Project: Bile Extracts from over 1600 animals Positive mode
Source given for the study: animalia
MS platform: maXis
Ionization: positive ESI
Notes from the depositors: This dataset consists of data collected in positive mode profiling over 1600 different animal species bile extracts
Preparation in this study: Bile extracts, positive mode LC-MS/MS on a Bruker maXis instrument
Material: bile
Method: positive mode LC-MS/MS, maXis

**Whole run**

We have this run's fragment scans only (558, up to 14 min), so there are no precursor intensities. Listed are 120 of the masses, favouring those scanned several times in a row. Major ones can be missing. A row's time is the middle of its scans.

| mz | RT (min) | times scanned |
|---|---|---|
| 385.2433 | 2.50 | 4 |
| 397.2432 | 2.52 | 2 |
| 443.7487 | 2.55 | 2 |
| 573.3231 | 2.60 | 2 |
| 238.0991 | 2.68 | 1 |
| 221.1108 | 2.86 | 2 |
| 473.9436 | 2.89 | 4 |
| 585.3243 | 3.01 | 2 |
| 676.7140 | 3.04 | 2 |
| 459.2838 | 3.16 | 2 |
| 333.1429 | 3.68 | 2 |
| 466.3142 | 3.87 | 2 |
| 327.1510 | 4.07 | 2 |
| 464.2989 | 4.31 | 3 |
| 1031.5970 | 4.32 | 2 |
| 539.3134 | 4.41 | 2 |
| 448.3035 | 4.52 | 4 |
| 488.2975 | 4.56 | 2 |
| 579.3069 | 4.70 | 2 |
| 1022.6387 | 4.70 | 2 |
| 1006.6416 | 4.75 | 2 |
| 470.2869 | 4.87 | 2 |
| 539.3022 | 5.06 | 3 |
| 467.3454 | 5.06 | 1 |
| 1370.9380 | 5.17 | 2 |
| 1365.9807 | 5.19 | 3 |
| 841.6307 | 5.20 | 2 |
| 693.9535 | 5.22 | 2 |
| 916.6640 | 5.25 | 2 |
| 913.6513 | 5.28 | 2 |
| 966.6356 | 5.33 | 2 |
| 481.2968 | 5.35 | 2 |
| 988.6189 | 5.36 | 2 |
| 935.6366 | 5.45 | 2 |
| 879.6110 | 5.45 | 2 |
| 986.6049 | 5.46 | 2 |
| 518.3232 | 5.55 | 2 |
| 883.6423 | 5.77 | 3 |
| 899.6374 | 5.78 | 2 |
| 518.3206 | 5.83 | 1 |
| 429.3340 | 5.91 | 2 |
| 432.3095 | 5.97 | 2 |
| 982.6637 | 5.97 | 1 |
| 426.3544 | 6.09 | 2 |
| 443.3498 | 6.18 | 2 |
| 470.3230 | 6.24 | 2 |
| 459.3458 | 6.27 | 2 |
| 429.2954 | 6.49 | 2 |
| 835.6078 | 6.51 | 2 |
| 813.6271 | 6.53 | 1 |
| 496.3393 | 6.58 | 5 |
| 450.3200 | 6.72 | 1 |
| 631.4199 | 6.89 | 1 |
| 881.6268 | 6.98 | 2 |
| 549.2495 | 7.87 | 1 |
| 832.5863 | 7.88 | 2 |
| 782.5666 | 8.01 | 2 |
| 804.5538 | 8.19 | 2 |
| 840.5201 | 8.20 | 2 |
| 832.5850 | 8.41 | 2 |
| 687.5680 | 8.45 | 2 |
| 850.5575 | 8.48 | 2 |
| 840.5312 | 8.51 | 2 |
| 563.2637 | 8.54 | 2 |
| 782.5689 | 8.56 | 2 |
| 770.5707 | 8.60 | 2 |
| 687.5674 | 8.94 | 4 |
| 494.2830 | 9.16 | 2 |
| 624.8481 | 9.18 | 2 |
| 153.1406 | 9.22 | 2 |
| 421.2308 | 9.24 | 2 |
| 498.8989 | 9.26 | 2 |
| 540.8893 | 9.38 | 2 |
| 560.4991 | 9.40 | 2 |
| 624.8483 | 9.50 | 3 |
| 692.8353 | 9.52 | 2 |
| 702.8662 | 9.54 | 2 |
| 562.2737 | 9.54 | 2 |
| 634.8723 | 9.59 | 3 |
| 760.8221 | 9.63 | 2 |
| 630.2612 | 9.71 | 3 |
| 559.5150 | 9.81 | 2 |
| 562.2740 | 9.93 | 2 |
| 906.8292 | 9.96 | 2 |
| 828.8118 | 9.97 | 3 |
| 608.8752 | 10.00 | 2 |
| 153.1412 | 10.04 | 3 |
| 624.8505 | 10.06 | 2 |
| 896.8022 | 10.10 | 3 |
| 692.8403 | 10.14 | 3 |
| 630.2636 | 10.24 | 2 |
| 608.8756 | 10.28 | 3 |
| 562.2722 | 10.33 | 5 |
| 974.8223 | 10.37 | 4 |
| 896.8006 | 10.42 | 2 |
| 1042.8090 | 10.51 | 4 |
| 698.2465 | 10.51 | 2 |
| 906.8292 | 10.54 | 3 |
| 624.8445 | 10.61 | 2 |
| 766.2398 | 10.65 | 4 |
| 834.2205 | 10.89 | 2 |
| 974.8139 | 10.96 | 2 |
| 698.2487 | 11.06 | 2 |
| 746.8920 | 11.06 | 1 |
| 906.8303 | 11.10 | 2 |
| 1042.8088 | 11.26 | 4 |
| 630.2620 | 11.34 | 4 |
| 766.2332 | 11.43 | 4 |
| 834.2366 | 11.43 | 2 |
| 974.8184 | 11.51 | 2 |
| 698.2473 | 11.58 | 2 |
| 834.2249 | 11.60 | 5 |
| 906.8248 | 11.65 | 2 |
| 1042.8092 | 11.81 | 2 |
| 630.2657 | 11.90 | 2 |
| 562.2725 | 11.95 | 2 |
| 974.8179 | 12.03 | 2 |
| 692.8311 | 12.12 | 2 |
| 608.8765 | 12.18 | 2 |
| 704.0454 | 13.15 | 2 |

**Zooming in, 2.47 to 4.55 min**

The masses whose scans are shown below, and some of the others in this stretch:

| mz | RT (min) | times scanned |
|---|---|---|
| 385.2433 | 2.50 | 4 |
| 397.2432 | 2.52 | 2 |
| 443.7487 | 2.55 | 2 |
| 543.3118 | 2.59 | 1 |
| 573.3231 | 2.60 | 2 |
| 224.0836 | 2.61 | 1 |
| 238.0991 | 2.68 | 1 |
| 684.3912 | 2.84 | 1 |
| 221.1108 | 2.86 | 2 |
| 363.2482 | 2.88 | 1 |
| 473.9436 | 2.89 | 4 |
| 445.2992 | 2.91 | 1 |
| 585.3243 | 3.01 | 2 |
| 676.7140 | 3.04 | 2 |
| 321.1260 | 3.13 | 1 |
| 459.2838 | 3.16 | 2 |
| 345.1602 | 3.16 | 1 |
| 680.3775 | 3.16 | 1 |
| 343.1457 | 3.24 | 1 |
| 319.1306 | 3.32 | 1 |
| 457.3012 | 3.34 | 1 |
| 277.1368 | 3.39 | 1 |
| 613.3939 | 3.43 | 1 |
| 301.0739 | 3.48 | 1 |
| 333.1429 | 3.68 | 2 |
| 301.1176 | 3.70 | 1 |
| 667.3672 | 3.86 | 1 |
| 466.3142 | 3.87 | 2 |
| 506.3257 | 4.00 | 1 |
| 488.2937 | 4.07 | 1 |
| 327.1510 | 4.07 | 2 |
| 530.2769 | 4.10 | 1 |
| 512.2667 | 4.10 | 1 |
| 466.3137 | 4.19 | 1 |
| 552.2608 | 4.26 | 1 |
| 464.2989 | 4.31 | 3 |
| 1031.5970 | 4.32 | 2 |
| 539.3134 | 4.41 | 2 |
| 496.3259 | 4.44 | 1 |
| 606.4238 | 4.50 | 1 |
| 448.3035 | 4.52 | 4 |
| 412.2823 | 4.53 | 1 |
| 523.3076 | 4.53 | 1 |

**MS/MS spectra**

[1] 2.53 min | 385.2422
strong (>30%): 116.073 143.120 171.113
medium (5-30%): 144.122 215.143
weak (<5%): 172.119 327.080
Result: Ion C18H33N4O5+, likely [M+H]+ of C18H32N4O5; structure open.
Ranked candidates for C18H32N4O5 [M+H]+: 0.07 CC(N)C(=O)NC(C(=O)NC(C(=O)N1CCCC1C(=O)O)C(C)C)C(C)C (in silico) | 0.03 CC(C)CC(NC(=O)CN)C(=O)NC(C(=O)N1CCCC1C(=O)O)C(C)C (in silico) | 0.03 CCC(C)C(NC(=O)CN)C(=O)NC(C(=O)N1CCCC1C(=O)O)C(C)C (in silico) | 0.87 something else

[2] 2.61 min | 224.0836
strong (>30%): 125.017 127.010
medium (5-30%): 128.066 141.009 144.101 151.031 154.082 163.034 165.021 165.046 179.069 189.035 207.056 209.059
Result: Best ion formula, uncertain: C12H15ClNO+. Class: Benzene and substituted derivatives.

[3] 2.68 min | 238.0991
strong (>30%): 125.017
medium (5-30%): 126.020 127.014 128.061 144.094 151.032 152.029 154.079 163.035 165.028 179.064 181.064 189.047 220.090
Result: Neutral losses: H2O to 220.090. Likely Ketamine, CNC1(c2ccccc2Cl)CCCCC1=O (C13H16ClNO, [M+H]+). Class: Benzene and substituted derivatives.
Ranked candidates for C13H16ClNO [M+H]+: 0.83 Ketamine, CNC1(c2ccccc2Cl)CCCCC1=O | 0.05 1-(2-chlorophenyl)-2-methyliminocyclohexan-1-ol, CN=C1CCCCC1(O)c1ccccc1Cl | 0.12 something else

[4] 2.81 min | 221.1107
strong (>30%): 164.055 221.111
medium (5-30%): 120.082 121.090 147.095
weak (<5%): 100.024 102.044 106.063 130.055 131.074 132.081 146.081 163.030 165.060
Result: Best structure, with high confidence: Xylazine, Cc1cccc(C)c1NC1=NCCCS1 (C12H16N2S, [M+H]+). Class: Benzene and substituted derivatives.
Ranked candidates for C12H16N2S [M+H]+: 0.91 Xylazine, Cc1cccc(C)c1NC1=NCCCS1 | 0.09 something else

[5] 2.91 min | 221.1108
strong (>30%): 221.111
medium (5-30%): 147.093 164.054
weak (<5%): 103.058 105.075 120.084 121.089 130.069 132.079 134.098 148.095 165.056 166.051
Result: Best structure, with high confidence: Xylazine, Cc1cccc(C)c1NC1=NCCCS1 (C12H16N2S, [M+H]+). Class: Benzene and substituted derivatives.
Ranked candidates for C12H16N2S [M+H]+: 0.98 Xylazine, Cc1cccc(C)c1NC1=NCCCS1 | 0.02 something else

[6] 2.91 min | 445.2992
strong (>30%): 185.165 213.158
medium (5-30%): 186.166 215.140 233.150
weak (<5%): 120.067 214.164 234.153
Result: Ion C21H41N4O6+, likely [M+H]+ of C21H40N4O6; structure open.

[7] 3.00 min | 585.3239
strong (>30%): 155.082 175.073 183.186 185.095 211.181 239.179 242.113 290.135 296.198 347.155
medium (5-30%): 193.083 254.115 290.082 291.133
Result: Ion C26H45N6O9+, likely [M+H]+ of C26H44N6O9; structure open. This scan alone may not settle the call.

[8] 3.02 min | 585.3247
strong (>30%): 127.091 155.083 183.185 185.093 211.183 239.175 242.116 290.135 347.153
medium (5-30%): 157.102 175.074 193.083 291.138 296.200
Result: Best ion formula, uncertain: C26H45N6O9+. This scan alone may not settle the call.

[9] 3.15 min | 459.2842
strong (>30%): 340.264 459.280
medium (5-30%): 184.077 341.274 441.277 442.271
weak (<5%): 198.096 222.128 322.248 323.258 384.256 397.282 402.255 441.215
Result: Neutral losses: H2O to 441.277, C2H5NO2 to 384.256. No formula scored well. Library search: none.

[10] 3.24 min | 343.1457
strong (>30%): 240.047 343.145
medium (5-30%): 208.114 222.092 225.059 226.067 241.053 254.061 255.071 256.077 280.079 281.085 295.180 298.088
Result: Neutral losses: C2H7N to 298.088. Ion C19H23N2O2S+, likely [M+H]+ of C19H22N2O2S; structure open.

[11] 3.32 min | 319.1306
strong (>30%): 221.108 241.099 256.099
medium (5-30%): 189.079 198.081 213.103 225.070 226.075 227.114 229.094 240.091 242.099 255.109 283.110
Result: Neutral losses: 2 H2O to 283.110. Ion C16H19N2O5+, likely [M+H]+ of C16H18N2O5; structure open.
Ranked candidates for C16H18N2O5 [M+H]+: 0.09 C=CC1=C(C)C(O)(C=C2NC(=O)C(CCC(=O)O)=C2C)NC1=O | 0.08 C=CC1=C(C)C(=O)NC1(O)C=C1NC(=O)C(CCC(=O)O)=C1C | 0.05 C=CC1=C(C)C(=O)NC1=CC1(O)NC(=O)C(CCC(=O)O)=C1C | 0.78 something else

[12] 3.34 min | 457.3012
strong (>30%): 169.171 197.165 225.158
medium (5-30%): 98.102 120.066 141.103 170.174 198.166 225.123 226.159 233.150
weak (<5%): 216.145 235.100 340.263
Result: Small ions: 169.171 C10H21N2+, 120.066 C4H10NO3+. No formula scored well. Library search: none.

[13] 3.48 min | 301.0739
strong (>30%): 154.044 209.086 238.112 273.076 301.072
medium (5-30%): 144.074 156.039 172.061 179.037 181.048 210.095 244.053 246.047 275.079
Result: Best ion formula, uncertain: C16H14ClN2O2+. Class: Benzodiazepines.
Ranked candidates for C16H13ClN2O2 [M+H]+: 0.39 CN1C(=O)CN=C(c2ccc(O)cc2)c2cc(Cl)ccc21 | 0.61 something else

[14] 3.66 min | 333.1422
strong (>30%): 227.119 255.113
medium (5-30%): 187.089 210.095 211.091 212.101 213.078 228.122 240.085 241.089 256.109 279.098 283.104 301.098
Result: Best ion formula, uncertain: C17H21N2O5+. Another ion of the same compound would help confirm this.

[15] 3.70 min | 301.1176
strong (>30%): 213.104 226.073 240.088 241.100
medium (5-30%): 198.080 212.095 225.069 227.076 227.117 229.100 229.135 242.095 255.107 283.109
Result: Neutral losses: H2O to 283.109, C2H4O2 to 241.100, C2H2O3 to 227.117. Ion C16H17N2O4+, likely [M+H]+ of C16H16N2O4; structure open.

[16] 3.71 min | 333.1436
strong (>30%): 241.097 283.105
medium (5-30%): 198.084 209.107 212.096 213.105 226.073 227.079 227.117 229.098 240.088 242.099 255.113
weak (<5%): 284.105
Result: Best ion formula, uncertain: C17H21N2O5+. Another ion of the same compound would help confirm this.

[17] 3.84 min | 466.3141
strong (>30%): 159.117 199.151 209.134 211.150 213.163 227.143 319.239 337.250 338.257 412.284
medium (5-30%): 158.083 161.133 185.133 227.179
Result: Neutral losses: 3 H2O to 412.284. Composition C26H44NO6+; not identified further. Class: Steroids and steroid derivatives. This scan alone may not settle the call.

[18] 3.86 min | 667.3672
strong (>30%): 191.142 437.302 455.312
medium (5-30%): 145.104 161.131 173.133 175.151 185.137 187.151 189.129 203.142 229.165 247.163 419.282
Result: Best ion formula, uncertain: C35H55O12+.

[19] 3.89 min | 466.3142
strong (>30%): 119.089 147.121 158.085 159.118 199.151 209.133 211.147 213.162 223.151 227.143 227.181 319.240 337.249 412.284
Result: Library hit: glycocholic acid; C26H43NO6; [M+H]+; C1(O)CC2C(C(O)CC3CC(O)CCC32C)C2CCC(C(C)CCC(=O)NCC(=O)O)C12C. Stereochemistry is not determined. Class: Lipids and lipid-like molecules / Steroids and steroid derivatives.

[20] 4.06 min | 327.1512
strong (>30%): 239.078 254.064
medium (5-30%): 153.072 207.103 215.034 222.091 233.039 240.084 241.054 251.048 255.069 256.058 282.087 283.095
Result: Likely Acepromazine, CC(=O)c1ccc2c(c1)N(CCCN(C)C)c1ccccc1S2 (C19H22N2OS, [M+H]+). Class: Benzothiazines.
Ranked candidates for C19H22N2OS [M+H]+: 0.83 Acepromazine, CC(=O)c1ccc2c(c1)N(CCCN(C)C)c1ccccc1S2 | 0.03 Aceprometazine, CC(=O)c1ccc2c(c1)N(CC(C)N(C)C)c1ccccc1S2 | 0.14 something else

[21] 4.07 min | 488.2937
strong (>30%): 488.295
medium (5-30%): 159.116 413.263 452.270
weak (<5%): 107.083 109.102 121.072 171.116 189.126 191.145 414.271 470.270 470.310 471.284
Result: Neutral losses: C2H5NO2 to 413.263. Best ion formula, uncertain: C26H43NNaO6+. This scan alone may not settle the call.

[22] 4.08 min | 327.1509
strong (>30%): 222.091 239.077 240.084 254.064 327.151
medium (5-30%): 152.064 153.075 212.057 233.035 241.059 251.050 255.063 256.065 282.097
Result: Level 3: C19H22N2OS | [M+H]+ | Acepromazine or isomer | CC(=O)c1ccc2c(c1)N(CCCN(C)C)c1ccccc1S2. Belongs to Benzothiazines.

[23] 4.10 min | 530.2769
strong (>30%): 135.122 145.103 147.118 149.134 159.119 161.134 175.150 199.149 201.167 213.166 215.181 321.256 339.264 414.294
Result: Best ion formula, uncertain: C26H44NO8S+. This scan alone may not settle the call.

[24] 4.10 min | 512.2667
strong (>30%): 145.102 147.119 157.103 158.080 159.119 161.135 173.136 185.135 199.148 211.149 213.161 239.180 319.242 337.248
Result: Best ion formula, uncertain: C26H42NO7S+. This scan alone may not settle the call.

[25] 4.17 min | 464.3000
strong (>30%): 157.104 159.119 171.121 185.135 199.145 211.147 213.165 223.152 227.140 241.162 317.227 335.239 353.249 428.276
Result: Composition C26H42NO6+; not identified further.

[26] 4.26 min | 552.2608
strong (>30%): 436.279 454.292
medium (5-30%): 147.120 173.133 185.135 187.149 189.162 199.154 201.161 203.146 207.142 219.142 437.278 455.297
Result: Best ion formula, uncertain: C26H43NNaO8S+. Another ion of the same compound would help confirm this.

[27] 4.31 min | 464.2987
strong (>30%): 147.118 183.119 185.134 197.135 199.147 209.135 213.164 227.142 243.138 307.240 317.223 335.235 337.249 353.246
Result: Ion C26H42NO6+, likely [M+H]+ of C26H41NO6; structure open. Class: Steroids and steroid derivatives.
Ranked candidates for C26H41NO6 [M+H]+: 0.17 CC(CCC(=O)NCC(=O)O)C1CCC2C3C(O)CC4CC(O)CCC4(C)C3CC(=O)C12C (in silico) | 0.83 something else

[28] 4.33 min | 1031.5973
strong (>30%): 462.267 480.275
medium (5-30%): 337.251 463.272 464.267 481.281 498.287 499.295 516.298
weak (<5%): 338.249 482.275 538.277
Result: Composition C52H91N2O14S2+; not identified further. Class: Steroids and steroid derivatives.

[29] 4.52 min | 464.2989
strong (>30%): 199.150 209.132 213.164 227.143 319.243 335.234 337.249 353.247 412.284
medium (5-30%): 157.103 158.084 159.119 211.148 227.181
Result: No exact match. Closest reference: glycocholic acid, CC(CCC(=O)NCC(=O)O)C1CCC2C3C(O)CC4CC(O)CCC4(C)C3CC(O)C12C ([M+H-2H2O]+ 430.2952), shifted by +34.0055 (+H2O2). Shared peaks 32, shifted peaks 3. That gives C26H42NO6+. Likely change: two hydroxyls across a double bond. The scaffold is a hypothesis.

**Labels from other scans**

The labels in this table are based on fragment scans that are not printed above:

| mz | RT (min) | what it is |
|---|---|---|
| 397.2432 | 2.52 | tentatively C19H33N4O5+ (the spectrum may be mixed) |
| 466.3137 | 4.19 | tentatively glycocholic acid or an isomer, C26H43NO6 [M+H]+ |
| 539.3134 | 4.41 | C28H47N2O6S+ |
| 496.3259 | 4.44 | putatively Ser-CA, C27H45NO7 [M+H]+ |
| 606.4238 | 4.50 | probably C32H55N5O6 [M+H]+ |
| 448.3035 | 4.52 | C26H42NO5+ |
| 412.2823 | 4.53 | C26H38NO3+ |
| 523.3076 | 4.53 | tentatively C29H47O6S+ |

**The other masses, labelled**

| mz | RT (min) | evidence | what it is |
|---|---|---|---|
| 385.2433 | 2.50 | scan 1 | probably C18H32N4O5 [M+H]+ |
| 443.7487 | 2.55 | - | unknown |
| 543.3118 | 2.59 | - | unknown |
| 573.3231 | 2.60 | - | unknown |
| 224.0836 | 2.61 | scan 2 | tentatively C12H15ClNO+ |
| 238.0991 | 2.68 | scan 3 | likely Ketamine, C13H16ClNO [M+H]+ |
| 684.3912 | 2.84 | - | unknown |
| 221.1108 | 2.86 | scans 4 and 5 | Xylazine, C12H16N2S [M+H]+ |
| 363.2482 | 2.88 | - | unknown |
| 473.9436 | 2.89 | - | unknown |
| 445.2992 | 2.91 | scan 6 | probably C21H40N4O6 [M+H]+ |
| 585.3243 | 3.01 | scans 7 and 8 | probably C26H44N6O9 [M+H]+ |
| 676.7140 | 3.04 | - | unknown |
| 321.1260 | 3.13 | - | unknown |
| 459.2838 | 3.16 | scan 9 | unknown |
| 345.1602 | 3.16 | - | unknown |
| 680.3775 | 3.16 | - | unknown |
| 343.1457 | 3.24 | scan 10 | probably C19H22N2O2S [M+H]+ |
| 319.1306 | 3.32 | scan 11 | probably C16H18N2O5 [M+H]+ |
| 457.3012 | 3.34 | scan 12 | unknown |
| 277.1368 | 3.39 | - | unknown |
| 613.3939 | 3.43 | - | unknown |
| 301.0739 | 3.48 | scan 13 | tentatively C16H14ClN2O2+ |
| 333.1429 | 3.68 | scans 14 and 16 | tentatively C17H21N2O5+ |
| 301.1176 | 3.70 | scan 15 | probably C16H16N2O4 [M+H]+ |
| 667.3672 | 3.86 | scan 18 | tentatively C35H55O12+ |
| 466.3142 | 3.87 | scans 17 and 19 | putatively glycocholic acid, C26H43NO6 [M+H]+ |
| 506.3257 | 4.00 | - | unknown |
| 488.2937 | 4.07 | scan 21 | tentatively C26H43NNaO6+ |
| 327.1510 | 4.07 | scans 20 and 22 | likely Acepromazine, C19H22N2OS [M+H]+ |
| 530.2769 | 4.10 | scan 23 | tentatively C26H44NO8S+ |
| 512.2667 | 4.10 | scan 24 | tentatively C26H42NO7S+ |
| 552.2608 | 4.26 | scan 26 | tentatively C26H43NNaO8S+ |
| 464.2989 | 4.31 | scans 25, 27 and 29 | probably C26H41NO6 [M+H]+ |
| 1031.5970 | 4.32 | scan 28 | C52H91N2O14S2+ |